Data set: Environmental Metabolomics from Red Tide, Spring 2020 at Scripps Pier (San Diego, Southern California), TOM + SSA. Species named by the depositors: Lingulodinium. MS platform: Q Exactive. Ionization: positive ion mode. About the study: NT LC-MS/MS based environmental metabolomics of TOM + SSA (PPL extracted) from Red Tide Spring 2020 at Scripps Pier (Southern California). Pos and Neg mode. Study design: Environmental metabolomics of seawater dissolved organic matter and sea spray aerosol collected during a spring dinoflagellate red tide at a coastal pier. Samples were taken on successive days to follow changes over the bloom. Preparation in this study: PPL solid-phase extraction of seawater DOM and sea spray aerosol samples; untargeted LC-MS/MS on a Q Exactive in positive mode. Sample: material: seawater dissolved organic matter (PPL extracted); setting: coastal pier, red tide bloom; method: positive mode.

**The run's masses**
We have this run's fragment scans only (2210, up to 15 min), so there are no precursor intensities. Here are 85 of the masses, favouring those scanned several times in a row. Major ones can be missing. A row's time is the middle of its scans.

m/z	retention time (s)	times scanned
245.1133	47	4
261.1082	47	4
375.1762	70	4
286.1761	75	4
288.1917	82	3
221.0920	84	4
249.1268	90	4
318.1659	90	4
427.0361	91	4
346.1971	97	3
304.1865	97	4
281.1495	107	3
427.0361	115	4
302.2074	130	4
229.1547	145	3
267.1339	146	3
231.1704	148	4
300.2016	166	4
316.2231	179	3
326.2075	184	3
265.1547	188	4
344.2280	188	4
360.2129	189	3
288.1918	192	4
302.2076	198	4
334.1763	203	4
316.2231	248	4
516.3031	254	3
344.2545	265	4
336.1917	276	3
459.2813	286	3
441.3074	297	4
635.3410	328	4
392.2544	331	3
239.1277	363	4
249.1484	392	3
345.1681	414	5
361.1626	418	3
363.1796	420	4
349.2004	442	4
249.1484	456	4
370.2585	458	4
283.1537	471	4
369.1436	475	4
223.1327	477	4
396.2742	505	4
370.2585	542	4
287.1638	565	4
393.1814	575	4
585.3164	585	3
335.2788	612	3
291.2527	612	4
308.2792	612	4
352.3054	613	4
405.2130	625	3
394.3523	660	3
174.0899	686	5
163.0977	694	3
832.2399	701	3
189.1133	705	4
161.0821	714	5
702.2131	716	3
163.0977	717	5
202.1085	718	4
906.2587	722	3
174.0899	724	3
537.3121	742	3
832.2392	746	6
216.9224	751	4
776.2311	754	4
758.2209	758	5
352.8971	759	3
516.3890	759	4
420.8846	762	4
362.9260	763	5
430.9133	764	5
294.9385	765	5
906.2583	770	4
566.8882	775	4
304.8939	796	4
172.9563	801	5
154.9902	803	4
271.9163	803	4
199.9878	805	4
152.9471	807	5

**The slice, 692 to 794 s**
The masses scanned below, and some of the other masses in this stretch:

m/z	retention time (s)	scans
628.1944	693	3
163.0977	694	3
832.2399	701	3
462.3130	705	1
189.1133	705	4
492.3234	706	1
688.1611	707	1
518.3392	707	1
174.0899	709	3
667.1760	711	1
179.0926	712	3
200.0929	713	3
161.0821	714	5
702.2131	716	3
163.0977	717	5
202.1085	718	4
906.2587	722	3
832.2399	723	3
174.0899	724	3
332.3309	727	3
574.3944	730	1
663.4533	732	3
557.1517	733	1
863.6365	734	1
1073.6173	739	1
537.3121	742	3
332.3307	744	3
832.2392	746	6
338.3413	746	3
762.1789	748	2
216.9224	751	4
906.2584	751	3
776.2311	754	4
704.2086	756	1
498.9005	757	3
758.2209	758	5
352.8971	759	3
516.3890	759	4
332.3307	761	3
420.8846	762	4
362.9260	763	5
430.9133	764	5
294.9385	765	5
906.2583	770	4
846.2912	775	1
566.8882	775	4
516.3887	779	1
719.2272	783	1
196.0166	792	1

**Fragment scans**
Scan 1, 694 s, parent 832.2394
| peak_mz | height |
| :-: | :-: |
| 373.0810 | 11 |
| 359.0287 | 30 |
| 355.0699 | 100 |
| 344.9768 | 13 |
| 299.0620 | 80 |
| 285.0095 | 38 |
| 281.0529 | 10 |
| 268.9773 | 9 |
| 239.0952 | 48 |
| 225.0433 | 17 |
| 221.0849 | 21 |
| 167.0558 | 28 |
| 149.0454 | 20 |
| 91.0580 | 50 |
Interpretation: Likely siloxane background ion.

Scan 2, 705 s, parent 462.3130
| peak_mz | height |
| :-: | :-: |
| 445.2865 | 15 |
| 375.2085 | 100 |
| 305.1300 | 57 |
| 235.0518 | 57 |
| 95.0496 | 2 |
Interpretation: Best ion formula, uncertain: C27H45NO3P+. Another ion of the same compound would help confirm this.
Assigned peaks:
- 235.0518: C12H12O3P+
- 305.1300: C17H22O3P+
- 375.2085: C22H32O3P+ (loss of C5H13N)
- 445.2865: C27H42O3P+ (loss of NH3)

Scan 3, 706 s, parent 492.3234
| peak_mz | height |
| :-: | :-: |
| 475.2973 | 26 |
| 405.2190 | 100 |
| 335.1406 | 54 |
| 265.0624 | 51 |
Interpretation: Best ion formula, uncertain: C28H47NO4P+. Another ion of the same compound would help confirm this.
Assigned peaks:
- 265.0624: C13H14O4P+
- 335.1406: C18H24O4P+
- 405.2190: C23H34O4P+ (loss of C5H13N)
- 475.2973: C28H44O4P+ (loss of NH3)

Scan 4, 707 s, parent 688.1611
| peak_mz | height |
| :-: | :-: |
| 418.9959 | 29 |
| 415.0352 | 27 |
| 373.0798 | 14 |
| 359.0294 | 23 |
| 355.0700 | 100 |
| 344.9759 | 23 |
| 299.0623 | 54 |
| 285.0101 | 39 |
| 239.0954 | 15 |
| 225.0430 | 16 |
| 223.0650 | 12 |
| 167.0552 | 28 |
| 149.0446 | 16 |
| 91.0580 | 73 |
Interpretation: Likely siloxane background ion.

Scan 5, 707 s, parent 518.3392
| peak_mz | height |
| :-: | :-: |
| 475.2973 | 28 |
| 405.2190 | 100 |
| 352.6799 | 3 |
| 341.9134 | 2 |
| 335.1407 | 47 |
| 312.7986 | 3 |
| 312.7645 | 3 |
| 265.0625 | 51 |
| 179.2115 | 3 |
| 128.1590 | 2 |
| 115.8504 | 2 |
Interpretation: Candidate ion formulas, none certain: C30H49NO4P+, score 0.78. The first would be C30H48NO4P as [M+H]+. Under C30H49NO4P+: fragment formulas: 475.2973 C28H44O4P+, 405.2190 C23H34O4P+, 335.1407 C18H24O4P+, 265.0625 C13H14O4P+. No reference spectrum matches.

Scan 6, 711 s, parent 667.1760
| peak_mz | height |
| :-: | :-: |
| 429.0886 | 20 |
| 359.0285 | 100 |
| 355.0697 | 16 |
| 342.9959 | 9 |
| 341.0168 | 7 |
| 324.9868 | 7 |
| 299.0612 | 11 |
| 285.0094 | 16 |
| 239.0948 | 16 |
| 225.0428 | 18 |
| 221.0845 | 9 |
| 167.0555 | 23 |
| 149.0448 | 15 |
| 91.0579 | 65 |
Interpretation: Likely siloxane background ion.

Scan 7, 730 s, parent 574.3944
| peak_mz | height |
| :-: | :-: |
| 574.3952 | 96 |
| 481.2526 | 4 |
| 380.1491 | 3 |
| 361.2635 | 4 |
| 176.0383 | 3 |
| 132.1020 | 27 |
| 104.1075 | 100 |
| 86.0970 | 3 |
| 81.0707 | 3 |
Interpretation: Small ions: 132.1020 C6H14NO2+, 104.1075 C5H14NO+. Possible markers: 104.1075 (choline). No confident formula. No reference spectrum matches.

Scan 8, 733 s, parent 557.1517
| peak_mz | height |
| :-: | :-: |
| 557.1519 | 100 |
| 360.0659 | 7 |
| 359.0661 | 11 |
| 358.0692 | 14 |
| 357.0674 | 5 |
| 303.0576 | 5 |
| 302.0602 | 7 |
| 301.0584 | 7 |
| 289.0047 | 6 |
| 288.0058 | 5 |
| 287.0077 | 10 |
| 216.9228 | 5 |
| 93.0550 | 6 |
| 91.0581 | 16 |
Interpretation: Small ions: 93.0550 C3H9O3+. No confident formula. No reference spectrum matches.

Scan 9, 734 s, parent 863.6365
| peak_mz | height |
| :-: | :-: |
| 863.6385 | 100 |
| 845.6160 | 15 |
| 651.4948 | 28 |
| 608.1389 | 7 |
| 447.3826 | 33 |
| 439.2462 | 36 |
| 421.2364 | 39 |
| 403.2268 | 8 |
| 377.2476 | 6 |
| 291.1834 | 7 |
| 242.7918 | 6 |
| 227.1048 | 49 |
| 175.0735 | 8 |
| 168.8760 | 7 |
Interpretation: Best ion formula, uncertain: C52H88NaO8+.
Assigned peaks:
- 175.0735: C9H12NaO2+
- 227.1048: C13H16NaO2+
- 377.2476: C26H33O2+
- 439.2462: C25H36NaO5+
- 651.4948: C40H68NaO5+
- 863.6385: C52H88NaO8+ precursor

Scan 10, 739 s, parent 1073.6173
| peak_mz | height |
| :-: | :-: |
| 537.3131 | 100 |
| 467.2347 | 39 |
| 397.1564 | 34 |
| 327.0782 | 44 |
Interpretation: Best ion formula, uncertain: C66H91O8P2+. Another ion of the same compound would help confirm this.
Assigned peaks:
- 327.0782: C18H16O4P+

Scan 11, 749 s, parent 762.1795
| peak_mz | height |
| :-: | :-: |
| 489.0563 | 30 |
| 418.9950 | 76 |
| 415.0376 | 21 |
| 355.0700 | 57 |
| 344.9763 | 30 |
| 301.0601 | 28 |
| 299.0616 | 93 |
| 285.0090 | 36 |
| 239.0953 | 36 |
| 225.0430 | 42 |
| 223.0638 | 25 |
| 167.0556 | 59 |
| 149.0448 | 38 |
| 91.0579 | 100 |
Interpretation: Small ions: 149.0448 C5H9O5+. No confident formula. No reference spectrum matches.

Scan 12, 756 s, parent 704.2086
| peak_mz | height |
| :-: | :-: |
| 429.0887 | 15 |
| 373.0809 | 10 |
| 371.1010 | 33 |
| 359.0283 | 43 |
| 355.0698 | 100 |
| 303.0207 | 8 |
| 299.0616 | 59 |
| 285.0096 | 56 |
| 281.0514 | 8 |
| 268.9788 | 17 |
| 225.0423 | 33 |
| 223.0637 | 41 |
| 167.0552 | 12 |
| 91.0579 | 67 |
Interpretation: Likely siloxane background ion.

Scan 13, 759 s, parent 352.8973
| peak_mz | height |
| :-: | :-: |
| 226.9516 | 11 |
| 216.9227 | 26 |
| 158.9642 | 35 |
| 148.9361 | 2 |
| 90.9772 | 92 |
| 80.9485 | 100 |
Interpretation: Likely inorganic or metal-containing ion.

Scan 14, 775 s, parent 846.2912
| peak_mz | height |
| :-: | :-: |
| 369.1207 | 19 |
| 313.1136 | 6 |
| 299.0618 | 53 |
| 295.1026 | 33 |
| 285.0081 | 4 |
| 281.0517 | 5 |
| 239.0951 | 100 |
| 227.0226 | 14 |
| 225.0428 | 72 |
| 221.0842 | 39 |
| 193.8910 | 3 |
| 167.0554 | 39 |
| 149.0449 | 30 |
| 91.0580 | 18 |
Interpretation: Likely siloxane background ion.

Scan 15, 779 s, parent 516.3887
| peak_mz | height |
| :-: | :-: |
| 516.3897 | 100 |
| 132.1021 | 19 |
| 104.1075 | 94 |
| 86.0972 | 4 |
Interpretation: Tentatively LDGCC 18:1, CCCCCCCCC=CCCCCCCCC(=O)OCC(O)COC(OCC[N+](C)(C)C)C(=O)[O-] or a related isomer (C28H53NO7, [M+H]+).
Assigned peaks:
- 86.0972: C5H12N+
- 104.1075: C5H14NO+
- 132.1021: C6H14NO2+
- 516.3897: C28H54NO7+ precursor

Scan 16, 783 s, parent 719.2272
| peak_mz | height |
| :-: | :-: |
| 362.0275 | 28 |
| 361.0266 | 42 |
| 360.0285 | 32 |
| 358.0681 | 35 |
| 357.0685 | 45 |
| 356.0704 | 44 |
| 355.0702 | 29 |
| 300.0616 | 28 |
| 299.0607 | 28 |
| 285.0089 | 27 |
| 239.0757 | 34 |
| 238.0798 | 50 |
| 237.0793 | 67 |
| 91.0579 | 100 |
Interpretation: No confident formula. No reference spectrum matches.

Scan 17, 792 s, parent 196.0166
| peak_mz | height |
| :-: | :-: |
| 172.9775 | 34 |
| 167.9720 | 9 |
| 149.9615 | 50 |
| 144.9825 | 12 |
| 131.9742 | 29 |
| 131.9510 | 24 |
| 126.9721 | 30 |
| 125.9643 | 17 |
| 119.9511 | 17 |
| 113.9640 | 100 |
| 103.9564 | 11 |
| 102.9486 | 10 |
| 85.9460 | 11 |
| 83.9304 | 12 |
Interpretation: Likely inorganic or metal-containing ion.

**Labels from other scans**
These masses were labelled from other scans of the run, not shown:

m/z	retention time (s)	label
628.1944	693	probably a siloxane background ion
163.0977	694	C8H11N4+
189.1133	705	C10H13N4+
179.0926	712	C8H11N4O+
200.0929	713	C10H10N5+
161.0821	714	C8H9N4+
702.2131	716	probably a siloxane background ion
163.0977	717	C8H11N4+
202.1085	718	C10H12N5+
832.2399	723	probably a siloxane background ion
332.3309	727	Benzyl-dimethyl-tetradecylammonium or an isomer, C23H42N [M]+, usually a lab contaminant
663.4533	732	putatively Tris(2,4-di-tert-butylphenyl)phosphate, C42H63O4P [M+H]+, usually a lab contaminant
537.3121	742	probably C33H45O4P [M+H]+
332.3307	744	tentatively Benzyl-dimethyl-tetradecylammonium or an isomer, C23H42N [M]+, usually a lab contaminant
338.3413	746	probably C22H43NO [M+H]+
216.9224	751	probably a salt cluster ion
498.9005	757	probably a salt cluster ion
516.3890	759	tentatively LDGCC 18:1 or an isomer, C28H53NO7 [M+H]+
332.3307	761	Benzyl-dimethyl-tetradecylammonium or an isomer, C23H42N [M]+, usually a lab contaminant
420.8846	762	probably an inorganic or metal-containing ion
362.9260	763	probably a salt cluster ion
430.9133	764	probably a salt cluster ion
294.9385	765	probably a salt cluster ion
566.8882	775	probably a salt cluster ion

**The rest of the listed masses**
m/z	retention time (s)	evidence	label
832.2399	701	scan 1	probably a siloxane background ion
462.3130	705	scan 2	tentatively C27H45NO3P+
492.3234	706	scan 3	tentatively C28H47NO4P+
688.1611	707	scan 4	probably a siloxane background ion
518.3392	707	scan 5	unknown
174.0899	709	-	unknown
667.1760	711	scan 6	probably a siloxane background ion
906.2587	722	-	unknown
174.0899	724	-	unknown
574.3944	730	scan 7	unknown
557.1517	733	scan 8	unknown
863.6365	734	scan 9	tentatively C52H88NaO8+
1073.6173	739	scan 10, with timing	probably [2M+H]+ of the molecule that gives 537.3121 (C33H45O4P)
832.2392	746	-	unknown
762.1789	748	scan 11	unknown
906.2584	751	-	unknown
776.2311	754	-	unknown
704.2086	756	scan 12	probably a siloxane background ion
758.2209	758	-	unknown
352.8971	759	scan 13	probably an inorganic or metal-containing ion
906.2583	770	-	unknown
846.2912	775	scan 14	probably a siloxane background ion
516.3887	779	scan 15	tentatively LDGCC 18:1 or an isomer, C28H53NO7 [M+H]+
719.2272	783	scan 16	unknown
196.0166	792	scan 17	probably an inorganic or metal-containing ion

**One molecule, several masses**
- At 742 s, 2 masses probably come from one molecule, C33H45O4P: 537.3121 [M+H]+ and 1073.6173 [2M+H]+.